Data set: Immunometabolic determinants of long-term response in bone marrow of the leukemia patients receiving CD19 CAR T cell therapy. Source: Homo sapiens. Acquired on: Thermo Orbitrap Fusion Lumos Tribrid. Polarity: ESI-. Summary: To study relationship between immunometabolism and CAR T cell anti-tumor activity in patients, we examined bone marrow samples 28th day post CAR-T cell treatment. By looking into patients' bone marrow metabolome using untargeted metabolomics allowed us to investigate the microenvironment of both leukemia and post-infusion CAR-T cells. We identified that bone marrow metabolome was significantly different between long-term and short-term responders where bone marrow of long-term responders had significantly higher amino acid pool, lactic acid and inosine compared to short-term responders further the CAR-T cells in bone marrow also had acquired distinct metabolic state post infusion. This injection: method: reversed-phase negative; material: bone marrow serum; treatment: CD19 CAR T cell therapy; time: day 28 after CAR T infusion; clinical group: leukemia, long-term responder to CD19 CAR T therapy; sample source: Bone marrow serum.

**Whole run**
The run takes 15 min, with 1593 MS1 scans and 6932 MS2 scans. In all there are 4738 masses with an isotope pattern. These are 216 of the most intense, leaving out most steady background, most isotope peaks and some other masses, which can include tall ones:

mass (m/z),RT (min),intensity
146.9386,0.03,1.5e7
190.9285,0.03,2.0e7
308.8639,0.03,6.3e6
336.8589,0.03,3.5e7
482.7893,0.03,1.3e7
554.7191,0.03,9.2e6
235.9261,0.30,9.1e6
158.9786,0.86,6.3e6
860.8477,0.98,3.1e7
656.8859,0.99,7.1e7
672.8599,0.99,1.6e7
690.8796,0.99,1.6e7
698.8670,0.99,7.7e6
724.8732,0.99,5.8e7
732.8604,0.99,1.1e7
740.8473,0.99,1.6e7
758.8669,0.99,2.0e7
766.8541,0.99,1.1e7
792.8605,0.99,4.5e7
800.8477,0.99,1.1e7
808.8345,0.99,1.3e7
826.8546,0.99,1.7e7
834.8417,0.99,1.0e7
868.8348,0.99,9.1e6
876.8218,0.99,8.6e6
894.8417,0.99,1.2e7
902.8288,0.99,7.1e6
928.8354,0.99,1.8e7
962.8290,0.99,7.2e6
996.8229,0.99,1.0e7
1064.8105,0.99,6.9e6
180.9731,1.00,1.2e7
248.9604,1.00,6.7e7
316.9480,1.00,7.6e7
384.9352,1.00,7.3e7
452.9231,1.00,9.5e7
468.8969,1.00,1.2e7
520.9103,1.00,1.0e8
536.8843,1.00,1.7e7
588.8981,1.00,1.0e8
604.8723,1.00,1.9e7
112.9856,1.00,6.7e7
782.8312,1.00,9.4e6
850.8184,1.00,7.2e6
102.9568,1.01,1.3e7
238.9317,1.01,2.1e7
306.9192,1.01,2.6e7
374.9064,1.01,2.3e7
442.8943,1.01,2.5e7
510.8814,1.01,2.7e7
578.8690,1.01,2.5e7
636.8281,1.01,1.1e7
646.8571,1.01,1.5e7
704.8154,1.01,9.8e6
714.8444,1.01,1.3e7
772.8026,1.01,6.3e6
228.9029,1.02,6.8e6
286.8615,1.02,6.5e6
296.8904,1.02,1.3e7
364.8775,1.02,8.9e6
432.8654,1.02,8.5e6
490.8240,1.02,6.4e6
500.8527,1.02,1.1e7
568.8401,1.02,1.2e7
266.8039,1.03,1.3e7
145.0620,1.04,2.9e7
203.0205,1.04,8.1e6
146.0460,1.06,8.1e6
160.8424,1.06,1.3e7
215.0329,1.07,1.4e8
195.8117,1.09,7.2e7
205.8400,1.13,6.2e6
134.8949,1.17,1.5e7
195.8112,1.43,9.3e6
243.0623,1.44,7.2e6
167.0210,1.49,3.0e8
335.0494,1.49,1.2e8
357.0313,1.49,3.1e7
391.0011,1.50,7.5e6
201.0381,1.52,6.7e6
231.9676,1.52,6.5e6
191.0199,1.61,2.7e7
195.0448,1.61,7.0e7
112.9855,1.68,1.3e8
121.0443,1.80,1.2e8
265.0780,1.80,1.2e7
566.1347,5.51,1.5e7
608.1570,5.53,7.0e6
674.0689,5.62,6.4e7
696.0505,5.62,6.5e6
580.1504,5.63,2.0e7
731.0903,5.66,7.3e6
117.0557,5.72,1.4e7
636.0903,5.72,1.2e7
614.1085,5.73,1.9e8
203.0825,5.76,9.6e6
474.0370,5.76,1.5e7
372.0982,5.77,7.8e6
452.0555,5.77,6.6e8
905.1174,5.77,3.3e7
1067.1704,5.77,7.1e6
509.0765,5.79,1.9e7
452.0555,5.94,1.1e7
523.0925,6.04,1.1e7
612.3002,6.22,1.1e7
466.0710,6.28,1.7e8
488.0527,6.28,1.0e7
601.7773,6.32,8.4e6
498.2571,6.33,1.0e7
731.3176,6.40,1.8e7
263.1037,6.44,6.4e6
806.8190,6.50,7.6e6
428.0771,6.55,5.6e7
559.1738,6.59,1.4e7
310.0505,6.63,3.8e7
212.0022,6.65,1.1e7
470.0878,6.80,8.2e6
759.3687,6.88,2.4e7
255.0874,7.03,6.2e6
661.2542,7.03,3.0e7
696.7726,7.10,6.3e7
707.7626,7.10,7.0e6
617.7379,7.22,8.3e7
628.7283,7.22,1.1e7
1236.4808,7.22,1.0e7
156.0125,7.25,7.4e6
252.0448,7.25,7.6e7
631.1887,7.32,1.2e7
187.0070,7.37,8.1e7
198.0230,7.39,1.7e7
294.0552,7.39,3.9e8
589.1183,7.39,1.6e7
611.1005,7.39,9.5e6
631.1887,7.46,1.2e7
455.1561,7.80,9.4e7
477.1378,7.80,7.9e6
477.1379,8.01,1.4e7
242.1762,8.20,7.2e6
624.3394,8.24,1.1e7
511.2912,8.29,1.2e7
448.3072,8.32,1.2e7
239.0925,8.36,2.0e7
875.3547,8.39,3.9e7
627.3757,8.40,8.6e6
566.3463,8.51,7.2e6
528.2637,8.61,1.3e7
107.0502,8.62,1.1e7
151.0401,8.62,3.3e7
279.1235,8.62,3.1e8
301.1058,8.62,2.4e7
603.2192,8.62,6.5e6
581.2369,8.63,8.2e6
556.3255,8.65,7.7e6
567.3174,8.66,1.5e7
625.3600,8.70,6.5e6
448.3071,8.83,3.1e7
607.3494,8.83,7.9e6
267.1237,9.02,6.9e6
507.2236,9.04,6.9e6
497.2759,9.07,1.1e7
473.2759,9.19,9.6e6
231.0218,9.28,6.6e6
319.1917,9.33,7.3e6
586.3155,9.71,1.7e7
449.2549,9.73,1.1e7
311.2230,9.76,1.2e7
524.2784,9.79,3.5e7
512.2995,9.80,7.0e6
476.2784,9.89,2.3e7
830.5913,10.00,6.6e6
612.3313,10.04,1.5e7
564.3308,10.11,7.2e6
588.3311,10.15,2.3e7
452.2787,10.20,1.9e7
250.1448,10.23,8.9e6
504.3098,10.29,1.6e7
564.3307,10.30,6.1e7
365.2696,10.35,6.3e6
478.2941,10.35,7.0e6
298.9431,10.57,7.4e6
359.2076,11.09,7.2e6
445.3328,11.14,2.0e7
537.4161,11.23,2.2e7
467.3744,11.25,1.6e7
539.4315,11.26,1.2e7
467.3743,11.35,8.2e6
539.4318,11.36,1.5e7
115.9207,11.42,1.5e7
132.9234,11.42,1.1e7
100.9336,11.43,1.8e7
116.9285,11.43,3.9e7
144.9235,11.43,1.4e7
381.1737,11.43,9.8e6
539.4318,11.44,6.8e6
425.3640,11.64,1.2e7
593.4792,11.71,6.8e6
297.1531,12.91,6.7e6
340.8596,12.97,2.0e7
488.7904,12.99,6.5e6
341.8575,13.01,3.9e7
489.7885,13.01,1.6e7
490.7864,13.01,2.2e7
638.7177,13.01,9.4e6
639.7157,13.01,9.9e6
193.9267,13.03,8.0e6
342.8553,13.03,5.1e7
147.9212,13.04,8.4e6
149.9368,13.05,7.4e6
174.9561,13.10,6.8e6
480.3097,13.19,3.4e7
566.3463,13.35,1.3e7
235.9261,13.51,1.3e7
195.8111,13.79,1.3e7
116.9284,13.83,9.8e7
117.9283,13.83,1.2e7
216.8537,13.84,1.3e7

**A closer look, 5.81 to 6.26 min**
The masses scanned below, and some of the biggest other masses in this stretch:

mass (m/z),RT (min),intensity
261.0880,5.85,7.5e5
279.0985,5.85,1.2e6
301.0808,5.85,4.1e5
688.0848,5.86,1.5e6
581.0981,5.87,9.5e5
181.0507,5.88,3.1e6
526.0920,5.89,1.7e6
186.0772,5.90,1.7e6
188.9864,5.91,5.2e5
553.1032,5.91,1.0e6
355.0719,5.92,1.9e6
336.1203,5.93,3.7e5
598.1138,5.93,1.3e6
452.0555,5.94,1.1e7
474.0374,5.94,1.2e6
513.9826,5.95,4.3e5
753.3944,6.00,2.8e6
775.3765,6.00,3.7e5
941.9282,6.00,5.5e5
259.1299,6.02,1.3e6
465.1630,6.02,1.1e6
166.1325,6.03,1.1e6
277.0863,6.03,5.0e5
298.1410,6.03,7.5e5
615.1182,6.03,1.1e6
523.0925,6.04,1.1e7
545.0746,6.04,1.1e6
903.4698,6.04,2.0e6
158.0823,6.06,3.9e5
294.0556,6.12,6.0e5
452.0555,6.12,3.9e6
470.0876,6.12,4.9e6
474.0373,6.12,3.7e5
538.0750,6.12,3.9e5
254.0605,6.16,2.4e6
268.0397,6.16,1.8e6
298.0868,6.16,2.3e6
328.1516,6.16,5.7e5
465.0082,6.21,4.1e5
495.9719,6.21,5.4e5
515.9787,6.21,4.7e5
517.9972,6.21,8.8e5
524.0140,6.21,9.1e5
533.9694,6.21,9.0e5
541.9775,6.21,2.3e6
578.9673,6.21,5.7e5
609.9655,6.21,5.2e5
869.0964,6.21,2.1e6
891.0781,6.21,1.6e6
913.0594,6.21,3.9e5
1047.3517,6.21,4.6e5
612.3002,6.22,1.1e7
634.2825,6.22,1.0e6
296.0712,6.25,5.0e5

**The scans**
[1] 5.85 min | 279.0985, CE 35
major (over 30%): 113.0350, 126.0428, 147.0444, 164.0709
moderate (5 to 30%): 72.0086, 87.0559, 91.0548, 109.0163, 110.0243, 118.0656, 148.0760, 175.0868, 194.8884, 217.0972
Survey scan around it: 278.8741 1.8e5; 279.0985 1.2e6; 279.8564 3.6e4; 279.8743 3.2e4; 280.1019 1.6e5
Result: [M-H]-, C13H16N2O5, NC(CC(=O)O)C(O)=NC(Cc1ccccc1)C(=O)O, Asp-Phe [level 2]. Belongs to Carboxylic acids and derivatives.
Fragment ions: 72.0086 C2H2NO2- | 87.0559 C3H7N2O- (loss of C10H8O4) | 91.0548 C7H7- from *Cc1ccccc1 | 109.0163 C5H3NO2-• | 110.0243 C5H4NO2- (loss of C8H11NO3) | 113.0350 C4H5N2O2- (loss of C9H10O3) | 118.0656 C8H8N- (loss of C5H7NO5) | 126.0428 C5H6N2O2-• | 147.0444 C9H7O2- from *C(Cc1ccccc1)C(=O)O | 148.0760 C9H10NO- (loss of C4H5NO4) | 164.0709 C9H10NO2- (loss of C4H5NO3) | 175.0868 C10H11N2O- (loss of C3H4O4) | 217.0972 C12H13N2O2- (loss of CH2O3)

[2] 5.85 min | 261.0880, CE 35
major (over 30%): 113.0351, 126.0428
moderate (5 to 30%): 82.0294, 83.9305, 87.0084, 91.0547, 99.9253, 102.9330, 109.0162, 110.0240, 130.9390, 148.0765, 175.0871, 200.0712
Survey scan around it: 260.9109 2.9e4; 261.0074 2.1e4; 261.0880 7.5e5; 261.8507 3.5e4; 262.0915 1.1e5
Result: Comes out with scan 1, and together they fit one molecule, C13H16N2O5, as [M-H]- there and [M-H-H2O]- here. That would make the ion C13H13N2O4-.
Chance of each structure for C13H14N2O4 [M-H]-: O=C(O)CC1NC(=O)C(Cc2ccccc2)NC1=O, p=0.31 | 2-(3-amino-2,5-dioxopyrrolidin-1-yl)-3-phenylpropanoic acid, NC1CC(=O)N(C(Cc2ccccc2)C(=O)O)C1=O, p=0.12 | something else, p=0.57
Fragment ions: 82.0294 C4H4NO- (loss of C9H9NO3) | 87.0084 C3H3O3- (loss of C10H10N2O) | 91.0547 C7H7- (loss of C6H6N2O4) | 109.0162 C5H3NO2-• | 110.0240 C5H4NO2- (loss of C8H9NO2) | 113.0351 C4H5N2O2- (loss of C9H8O2) | 126.0428 C5H6N2O2-• | 148.0765 C9H10NO- (loss of C4H3NO3) | 175.0871 C10H11N2O- (loss of C3H2O3) | 200.0712 C12H10NO2- (loss of CH3NO2)

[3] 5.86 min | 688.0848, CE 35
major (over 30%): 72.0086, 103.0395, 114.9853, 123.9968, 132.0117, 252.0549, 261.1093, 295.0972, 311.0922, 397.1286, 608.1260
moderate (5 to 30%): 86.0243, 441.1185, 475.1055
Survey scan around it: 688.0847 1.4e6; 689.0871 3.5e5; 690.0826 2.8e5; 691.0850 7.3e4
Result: Formula: undetermined. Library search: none.

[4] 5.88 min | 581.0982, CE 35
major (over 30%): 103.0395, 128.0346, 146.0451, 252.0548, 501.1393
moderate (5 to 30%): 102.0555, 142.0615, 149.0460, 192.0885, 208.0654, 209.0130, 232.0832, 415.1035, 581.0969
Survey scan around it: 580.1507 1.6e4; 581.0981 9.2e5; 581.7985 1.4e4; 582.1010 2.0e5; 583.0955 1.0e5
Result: Precursor loses SO3 to 501.1393. Formula: undetermined. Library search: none.

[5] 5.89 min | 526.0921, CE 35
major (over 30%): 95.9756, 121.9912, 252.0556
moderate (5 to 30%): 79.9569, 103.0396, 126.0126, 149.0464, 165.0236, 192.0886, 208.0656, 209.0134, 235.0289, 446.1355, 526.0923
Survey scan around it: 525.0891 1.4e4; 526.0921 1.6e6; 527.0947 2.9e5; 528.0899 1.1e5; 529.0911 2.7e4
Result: Formula: undetermined. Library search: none.

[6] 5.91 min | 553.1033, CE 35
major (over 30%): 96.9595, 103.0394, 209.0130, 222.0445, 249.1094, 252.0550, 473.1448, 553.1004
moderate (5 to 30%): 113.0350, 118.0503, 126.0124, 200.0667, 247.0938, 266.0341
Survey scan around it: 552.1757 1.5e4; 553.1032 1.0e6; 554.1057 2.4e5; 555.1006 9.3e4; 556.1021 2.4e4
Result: Precursor loses SO3 to 473.1448. Formula: undetermined. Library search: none.

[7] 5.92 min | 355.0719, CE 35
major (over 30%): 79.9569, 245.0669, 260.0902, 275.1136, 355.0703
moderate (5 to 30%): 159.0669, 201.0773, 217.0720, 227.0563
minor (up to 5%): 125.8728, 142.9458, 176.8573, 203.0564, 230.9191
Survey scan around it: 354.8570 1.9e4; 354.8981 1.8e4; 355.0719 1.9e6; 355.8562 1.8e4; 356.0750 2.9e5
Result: Likely formula C13H16N4O6S ([M-H]-, ion C13H15N4O6S-). (p = 0.96). Likely class: Organic sulfuric acids and derivatives.
Fragment ions: 159.0669 C8H7N4- (loss of C5H8O6S) | 201.0773 C10H9N4O- (loss of C3H6O5S) | 217.0720 C10H9N4O2- (loss of C3H6O4S) | 227.0563 C11H7N4O2- | 245.0669 C11H9N4O3- (loss of C2H6O3S) | 260.0902 C12H12N4O3-• | 275.1136 C13H15N4O3- (loss of SO3) | 355.0703 C13H15N4O6S- (precursor)

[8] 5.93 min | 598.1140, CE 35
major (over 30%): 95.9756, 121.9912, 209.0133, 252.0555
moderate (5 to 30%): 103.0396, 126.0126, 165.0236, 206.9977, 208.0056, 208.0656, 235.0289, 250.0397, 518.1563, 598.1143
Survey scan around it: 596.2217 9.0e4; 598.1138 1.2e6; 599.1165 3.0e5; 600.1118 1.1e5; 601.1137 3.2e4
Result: Formula: undetermined. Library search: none.

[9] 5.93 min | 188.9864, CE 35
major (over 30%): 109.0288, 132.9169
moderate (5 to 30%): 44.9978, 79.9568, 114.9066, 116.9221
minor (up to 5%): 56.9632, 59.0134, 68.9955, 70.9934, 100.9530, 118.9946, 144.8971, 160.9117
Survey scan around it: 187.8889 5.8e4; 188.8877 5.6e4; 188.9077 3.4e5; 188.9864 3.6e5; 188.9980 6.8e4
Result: Likely formula C6H6O5S ([M-H]-, ion C6H5O5S-). A better scan would help confirm this. (p = 0.93) The spectrum may be mixed.
Chance of each structure for C6H6O5S [M-H]-: Pyrocatechol sulfate, O=S(=O)(O)Oc1ccccc1O, p=0.23 | Quinol sulfate, O=S(=O)(O)Oc1ccc(O)cc1, p=0.11 | resorcinol sulfate, O=S(=O)(O)Oc1cccc(O)c1, p=0.03 | something else, p=0.63
Fragment ions: 44.9978 CHO2- (loss of C5H4O3S) | 109.0288 C6H5O2- (loss of SO3)

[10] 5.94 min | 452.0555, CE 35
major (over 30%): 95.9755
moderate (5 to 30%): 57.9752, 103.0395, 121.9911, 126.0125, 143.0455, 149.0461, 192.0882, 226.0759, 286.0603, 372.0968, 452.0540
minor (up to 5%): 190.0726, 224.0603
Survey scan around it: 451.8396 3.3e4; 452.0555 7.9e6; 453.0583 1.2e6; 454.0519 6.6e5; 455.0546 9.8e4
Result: Likely formula C13H19N5O9S2 ([M-H]-, ion C13H18N5O9S2-). (p = 0.99). Likely class: Carboxylic acids and derivatives.
Chance of each structure for C13H19N5O9S2 [M-H]-: SQ 26, CC(NS(=O)(=O)O)C(NC(=O)C(=NOC(C)(C)C(=O)O)c1csc(N)n1)C(=O)O, p=0.47 | something else, p=0.53
Fragment ions: 57.9752 CNS- | 103.0395 C4H7O3- | 121.9911 C2H4NO3S- | 126.0125 C4H4N3S- | 143.0455 C5H7N2O3- | 224.0603 C8H10N5OS- | 226.0759 C8H12N5OS- | 286.0603 C9H12N5O4S- (loss of C4H6O5S) | 372.0968 C13H18N5O6S- (loss of SO3) | 452.0540 C13H18N5O9S2- (precursor)

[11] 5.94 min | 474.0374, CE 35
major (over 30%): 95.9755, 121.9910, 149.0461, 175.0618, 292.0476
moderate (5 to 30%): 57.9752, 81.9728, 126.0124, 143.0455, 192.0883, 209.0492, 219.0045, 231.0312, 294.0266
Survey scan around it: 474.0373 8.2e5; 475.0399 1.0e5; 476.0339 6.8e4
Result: Appears at about the same time as scan 10, and the two masses fit one molecule, C13H19N5O9S2, as [M-H]- there and [M+Na-2H]- here. That would make the ion C13H17N5NaO9S2-.
Fragment ions: 57.9752 CNS- | 81.9728 CHNNaS- | 121.9910 C2H4NO3S- | 126.0124 C4H4N3S- | 143.0455 C5H7N2O3- | 192.0883 C8H10N5O-

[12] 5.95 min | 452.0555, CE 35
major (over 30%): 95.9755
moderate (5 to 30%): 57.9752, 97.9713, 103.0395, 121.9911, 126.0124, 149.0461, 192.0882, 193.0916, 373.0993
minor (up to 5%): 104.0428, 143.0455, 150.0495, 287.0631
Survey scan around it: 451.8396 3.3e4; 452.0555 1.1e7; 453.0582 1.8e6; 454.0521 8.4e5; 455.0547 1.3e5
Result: Likely formula C13H19N5O9S2 ([M-H]-, ion C13H18N5O9S2-). (p = 0.98). Likely class: Carboxylic acids and derivatives.
Chance of each structure for C13H19N5O9S2 [M-H]-: SQ 26, CC(NS(=O)(=O)O)C(NC(=O)C(=NOC(C)(C)C(=O)O)c1csc(N)n1)C(=O)O, p=0.50 | something else, p=0.50
Fragment ions: 57.9752 CNS- | 103.0395 C4H7O3- | 121.9911 C2H4NO3S- | 126.0124 C4H4N3S- | 143.0455 C5H7N2O3-

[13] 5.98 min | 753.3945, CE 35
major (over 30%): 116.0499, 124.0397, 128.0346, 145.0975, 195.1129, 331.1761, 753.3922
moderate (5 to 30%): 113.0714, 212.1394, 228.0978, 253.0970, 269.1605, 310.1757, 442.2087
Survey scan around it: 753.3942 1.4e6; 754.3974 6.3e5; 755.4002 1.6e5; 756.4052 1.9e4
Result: C40H52F3N6O5- fits the precursor's mass; [M-H]- of C40H53F3N6O5. Structure not assigned.
Fragment ions: 113.0714 C5H9N2O- | 116.0499 C8H6N- | 124.0397 C6H6NO2- | 128.0346 C5H6NO3- | 145.0975 C6H13N2O2- | 195.1129 C10H15N2O2- | 212.1394 C10H18N3O2- | 228.0978 C9H14N3O4- | 253.0970 C15H13N2O2- | 269.1605 C12H21N4O3- | 753.3922 C40H52F3N6O5- (precursor)

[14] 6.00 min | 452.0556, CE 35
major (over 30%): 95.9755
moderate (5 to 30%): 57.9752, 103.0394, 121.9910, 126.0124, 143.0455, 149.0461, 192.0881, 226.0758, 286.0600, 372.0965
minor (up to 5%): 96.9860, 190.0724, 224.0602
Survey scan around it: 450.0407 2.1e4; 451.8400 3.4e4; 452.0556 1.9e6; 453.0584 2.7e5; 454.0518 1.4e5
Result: Likely formula C13H19N5O9S2 ([M-H]-, ion C13H18N5O9S2-). (p = 0.99). Likely class: Carboxylic acids and derivatives.
Chance of each structure for C13H19N5O9S2 [M-H]-: SQ 26, CC(NS(=O)(=O)O)C(NC(=O)C(=NOC(C)(C)C(=O)O)c1csc(N)n1)C(=O)O, p=0.47 | something else, p=0.53
Fragment ions: 57.9752 CNS- | 96.9860 C3HN2S- | 103.0394 C4H7O3- | 121.9910 C2H4NO3S- | 126.0124 C4H4N3S- | 143.0455 C5H7N2O3- | 224.0602 C8H10N5OS- | 226.0758 C8H12N5OS- | 286.0600 C9H12N5O4S- (loss of C4H6O5S) | 372.0965 C13H18N5O6S- (loss of SO3)

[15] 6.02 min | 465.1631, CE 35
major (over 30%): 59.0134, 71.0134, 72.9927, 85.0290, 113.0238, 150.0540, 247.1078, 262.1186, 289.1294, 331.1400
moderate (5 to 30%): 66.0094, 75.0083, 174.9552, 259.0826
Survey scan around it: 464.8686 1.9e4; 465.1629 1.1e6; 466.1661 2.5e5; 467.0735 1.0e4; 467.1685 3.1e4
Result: Likely formula C20H26N4O9 ([M-H]-, ion C20H25N4O9-). (p = 0.94). Likely class: Organooxygen compounds.
Fragment ions: 59.0134 C2H3O2- | 71.0134 C3H3O2- | 72.9927 C2HO3- | 75.0083 C2H3O3- | 85.0290 C4H5O2- | 113.0238 C5H5O3- | 150.0540 C6H6N4O-• | 247.1078 C13H15N2O3- | 259.0826 C12H11N4O3- | 262.1186 C13H16N3O3- | 289.1294 C14H17N4O3- (loss of C6H8O6) | 331.1400 C16H19N4O4- (loss of C4H6O5)

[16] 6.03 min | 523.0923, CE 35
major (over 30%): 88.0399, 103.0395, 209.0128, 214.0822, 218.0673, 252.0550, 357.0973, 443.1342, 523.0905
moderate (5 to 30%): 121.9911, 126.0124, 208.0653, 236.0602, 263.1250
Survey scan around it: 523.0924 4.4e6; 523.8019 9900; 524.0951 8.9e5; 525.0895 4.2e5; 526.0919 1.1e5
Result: Precursor loses SO3 to 443.1342. Formula: undetermined. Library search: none.

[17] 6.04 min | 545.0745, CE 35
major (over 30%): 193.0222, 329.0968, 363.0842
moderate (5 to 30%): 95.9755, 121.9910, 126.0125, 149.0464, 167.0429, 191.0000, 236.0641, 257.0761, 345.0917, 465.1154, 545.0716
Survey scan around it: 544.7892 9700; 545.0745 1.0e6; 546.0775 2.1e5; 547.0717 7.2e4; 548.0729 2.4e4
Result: Precursor loses SO3 to 465.1154. Formula: undetermined. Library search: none.

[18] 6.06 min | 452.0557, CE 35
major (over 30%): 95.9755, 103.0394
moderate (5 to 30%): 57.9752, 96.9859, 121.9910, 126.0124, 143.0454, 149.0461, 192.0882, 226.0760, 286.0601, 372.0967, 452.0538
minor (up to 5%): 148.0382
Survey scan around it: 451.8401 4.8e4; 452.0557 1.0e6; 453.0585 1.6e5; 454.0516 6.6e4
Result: Likely formula C13H19N5O9S2 ([M-H]-, ion C13H18N5O9S2-). (p = 0.99). Likely class: Carboxylic acids and derivatives.
Chance of each structure for C13H19N5O9S2 [M-H]-: SQ 26, CC(NS(=O)(=O)O)C(NC(=O)C(=NOC(C)(C)C(=O)O)c1csc(N)n1)C(=O)O, p=0.47 | something else, p=0.53
Fragment ions: 57.9752 CNS- | 96.9859 C3HN2S- | 103.0394 C4H7O3- | 121.9910 C2H4NO3S- | 126.0124 C4H4N3S- | 143.0454 C5H7N2O3- | 226.0760 C8H12N5OS- | 286.0601 C9H12N5O4S- (loss of C4H6O5S) | 372.0967 C13H18N5O6S- (loss of SO3) | 452.0538 C13H18N5O9S2- (precursor)

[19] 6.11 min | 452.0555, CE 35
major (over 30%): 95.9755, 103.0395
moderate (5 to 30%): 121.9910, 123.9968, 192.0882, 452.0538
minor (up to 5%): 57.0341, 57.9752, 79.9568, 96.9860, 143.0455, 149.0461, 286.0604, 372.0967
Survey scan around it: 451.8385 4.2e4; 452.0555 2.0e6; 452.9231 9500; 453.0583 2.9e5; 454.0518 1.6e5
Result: Likely formula C13H19N5O9S2 ([M-H]-, ion C13H18N5O9S2-). (p = 0.98). Likely class: Carboxylic acids and derivatives.
Chance of each structure for C13H19N5O9S2 [M-H]-: SQ 26, CC(NS(=O)(=O)O)C(NC(=O)C(=NOC(C)(C)C(=O)O)c1csc(N)n1)C(=O)O, p=0.47 | something else, p=0.53
Fragment ions: 103.0395 C4H7O3- | 121.9910 C2H4NO3S- | 123.9968 C4H2N3S- | 372.0967 C13H18N5O6S- (loss of SO3) | 452.0538 C13H18N5O9S2- (precursor)

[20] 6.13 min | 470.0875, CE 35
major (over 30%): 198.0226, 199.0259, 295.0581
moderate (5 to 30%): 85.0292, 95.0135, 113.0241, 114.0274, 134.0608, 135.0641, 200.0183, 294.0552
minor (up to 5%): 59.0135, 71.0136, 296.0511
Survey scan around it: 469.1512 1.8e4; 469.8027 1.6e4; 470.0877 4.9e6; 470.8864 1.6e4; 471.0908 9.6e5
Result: Likely formula C18H21N3O10S ([M-H]-, ion C18H20N3O10S-). (p = 0.96). Likely class: Organooxygen compounds.
Chance of each structure for C18H21N3O10S [M-H]-: CC(=O)Nc1ccc(S(=O)(=O)N(c2cc(C)on2)C2OC(C(=O)O)C(O)C(O)C2O)cc1 (in silico), p=0.12 | something else, p=0.88
Fragment ions: 59.0135 C2H3O2- | 71.0136 C3H3O2- | 85.0292 C4H5O2- | 95.0135 C5H3O2- | 113.0241 C5H5O3- | 134.0608 C8H8NO- | 198.0226 C8H8NO3S- | 200.0183 C7H6NO6- | 294.0552 C14H14O5S-• | 296.0511 C11H10N3O7- (loss of C7H10O3S)

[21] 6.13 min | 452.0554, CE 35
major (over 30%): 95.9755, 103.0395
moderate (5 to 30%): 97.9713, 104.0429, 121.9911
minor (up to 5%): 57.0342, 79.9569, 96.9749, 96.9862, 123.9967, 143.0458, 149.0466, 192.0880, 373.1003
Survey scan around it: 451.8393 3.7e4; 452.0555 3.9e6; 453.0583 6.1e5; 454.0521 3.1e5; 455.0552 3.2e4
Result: Likely formula C13H19N5O9S2 ([M-H]-, ion C13H18N5O9S2-). (p = 0.96).
Chance of each structure for C13H19N5O9S2 [M-H]-: SQ 26, CC(NS(=O)(=O)O)C(NC(=O)C(=NOC(C)(C)C(=O)O)c1csc(N)n1)C(=O)O, p=0.50 | something else, p=0.50
Fragment ions: 57.0342 C3H5O- | 103.0395 C4H7O3- | 121.9911 C2H4NO3S- | 123.9967 C4H2N3S-

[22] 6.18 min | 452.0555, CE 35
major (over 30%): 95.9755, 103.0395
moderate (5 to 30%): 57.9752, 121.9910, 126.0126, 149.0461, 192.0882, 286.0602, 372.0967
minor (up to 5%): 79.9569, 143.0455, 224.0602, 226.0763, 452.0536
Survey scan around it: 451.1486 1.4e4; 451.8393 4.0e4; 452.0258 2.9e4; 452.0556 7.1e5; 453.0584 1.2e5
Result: Likely formula C13H19N5O9S2 ([M-H]-, ion C13H18N5O9S2-). (p = 0.99). Likely class: Carboxylic acids and derivatives.
Chance of each structure for C13H19N5O9S2 [M-H]-: SQ 26, CC(NS(=O)(=O)O)C(NC(=O)C(=NOC(C)(C)C(=O)O)c1csc(N)n1)C(=O)O, p=0.47 | something else, p=0.53
Fragment ions: 57.9752 CNS- | 103.0395 C4H7O3- | 121.9910 C2H4NO3S- | 126.0126 C4H4N3S- | 143.0455 C5H7N2O3- | 286.0602 C9H12N5O4S- (loss of C4H6O5S) | 372.0967 C13H18N5O6S- (loss of SO3) | 452.0536 C13H18N5O9S2- (precursor)

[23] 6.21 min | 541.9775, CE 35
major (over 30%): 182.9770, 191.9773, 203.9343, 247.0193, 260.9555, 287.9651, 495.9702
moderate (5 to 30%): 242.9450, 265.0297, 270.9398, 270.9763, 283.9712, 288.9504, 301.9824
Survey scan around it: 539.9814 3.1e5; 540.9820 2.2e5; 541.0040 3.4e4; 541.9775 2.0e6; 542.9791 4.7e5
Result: Likely inorganic or metal-containing ion. (p = 0.65)

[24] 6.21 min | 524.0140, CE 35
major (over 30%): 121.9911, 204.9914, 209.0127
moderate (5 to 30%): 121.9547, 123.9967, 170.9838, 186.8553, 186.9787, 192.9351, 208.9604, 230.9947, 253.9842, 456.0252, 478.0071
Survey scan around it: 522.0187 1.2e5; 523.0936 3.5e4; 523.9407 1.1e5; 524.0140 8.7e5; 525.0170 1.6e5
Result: Formula candidates: C12H20N3O14P2S- 0.28. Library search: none.

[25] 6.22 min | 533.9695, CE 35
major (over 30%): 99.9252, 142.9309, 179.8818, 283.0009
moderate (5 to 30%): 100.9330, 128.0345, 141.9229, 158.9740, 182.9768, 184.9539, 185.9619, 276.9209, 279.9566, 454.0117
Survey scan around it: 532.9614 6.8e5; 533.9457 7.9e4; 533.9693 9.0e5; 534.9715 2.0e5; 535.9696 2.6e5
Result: Likely inorganic or metal-containing ion. (p = 0.65)

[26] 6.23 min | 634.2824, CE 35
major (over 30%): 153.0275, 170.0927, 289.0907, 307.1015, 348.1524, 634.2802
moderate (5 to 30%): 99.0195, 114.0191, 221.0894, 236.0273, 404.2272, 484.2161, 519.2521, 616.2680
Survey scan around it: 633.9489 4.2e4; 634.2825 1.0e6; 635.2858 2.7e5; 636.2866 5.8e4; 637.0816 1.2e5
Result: Precursor loses H2O to 616.2680. Formula: undetermined. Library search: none.

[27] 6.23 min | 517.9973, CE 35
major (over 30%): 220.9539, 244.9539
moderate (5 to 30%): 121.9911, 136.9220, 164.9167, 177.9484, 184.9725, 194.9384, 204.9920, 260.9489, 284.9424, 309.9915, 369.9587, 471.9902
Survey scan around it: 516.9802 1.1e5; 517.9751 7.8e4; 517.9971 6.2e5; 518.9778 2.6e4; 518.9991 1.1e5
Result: Likely inorganic or metal-containing ion. (p = 0.65)

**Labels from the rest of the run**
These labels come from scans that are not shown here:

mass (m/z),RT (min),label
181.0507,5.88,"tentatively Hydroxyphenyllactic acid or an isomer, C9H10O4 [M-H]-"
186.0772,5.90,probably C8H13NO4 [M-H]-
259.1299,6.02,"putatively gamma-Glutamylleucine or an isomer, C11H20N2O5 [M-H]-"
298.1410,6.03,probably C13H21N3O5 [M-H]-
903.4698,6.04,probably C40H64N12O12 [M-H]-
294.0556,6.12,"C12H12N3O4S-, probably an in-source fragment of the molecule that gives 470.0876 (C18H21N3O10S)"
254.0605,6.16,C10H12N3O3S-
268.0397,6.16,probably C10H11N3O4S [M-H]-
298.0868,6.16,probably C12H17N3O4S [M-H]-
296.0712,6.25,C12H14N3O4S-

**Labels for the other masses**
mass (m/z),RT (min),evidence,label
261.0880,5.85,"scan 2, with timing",probably [M-H-H2O]- of the molecule that gives 279.0985 (putatively Asp-Phe)
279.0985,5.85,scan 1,"putatively Asp-Phe, C13H16N2O5 [M-H]-"
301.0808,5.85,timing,probably [M+Na-2H]- of the molecule that gives 279.0985 (putatively Asp-Phe)
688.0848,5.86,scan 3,unknown
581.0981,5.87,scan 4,unknown
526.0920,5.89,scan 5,unknown
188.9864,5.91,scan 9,probably C6H6O5S [M-H]- (the spectrum may be mixed)
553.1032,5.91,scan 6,unknown
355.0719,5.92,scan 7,probably C13H16N4O6S [M-H]-
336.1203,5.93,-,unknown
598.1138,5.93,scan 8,unknown
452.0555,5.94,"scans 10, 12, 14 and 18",probably C13H19N5O9S2 [M-H]-
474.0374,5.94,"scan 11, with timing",probably [M+Na-2H]- of the molecule that gives 452.0555 (C13H19N5O9S2)
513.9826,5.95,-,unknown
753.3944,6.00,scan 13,probably C40H53F3N6O5 [M-H]-
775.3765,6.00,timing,probably [M+Na-2H]- of the molecule that gives 753.3944 (C40H53F3N6O5)
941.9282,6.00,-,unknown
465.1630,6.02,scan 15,probably C20H26N4O9 [M-H]-
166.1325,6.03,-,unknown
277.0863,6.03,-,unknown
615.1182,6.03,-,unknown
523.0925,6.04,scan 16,unknown
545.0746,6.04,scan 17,unknown
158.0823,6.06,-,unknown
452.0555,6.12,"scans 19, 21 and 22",probably C13H19N5O9S2 [M-H]-
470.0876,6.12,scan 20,probably C18H21N3O10S [M-H]-
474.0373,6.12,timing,probably [M+Na-2H]- of the molecule that gives 452.0555 (C13H19N5O9S2)
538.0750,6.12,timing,probably [M-H+HCOONa]- of the molecule that gives 470.0876 (C18H21N3O10S)
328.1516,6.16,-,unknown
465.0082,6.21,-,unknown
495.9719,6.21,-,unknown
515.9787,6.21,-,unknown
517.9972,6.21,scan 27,probably an inorganic or metal-containing ion
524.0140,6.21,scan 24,unknown
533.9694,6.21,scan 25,probably an inorganic or metal-containing ion
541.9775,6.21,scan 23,probably an inorganic or metal-containing ion
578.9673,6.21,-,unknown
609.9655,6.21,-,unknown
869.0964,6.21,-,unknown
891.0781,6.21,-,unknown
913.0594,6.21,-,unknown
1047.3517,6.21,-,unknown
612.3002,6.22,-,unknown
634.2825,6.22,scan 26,unknown

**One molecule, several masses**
- At 5.85 min, 3 masses probably come from one molecule, putatively Asp-Phe (C13H16N2O5): 279.0985 [M-H]-, 301.0808 [M+Na-2H]- and 261.0880 [M-H-H2O]-.
- At 5.94 min, 2 masses probably come from one molecule, C13H19N5O9S2: 452.0555 [M-H]- and 474.0374 [M+Na-2H]-.
- At 6.00 min, 2 masses probably come from one molecule, C40H53F3N6O5: 753.3944 [M-H]- and 775.3765 [M+Na-2H]-.
- At 6.12 min, 3 masses probably come from one molecule, C18H21N3O10S: 470.0876 [M-H]-, 538.0750 [M-H+HCOONa]- and 294.0556 fragment.
- At 6.12 min, 2 masses probably come from one molecule, C13H19N5O9S2: 452.0555 [M-H]- and 474.0373 [M+Na-2H]-.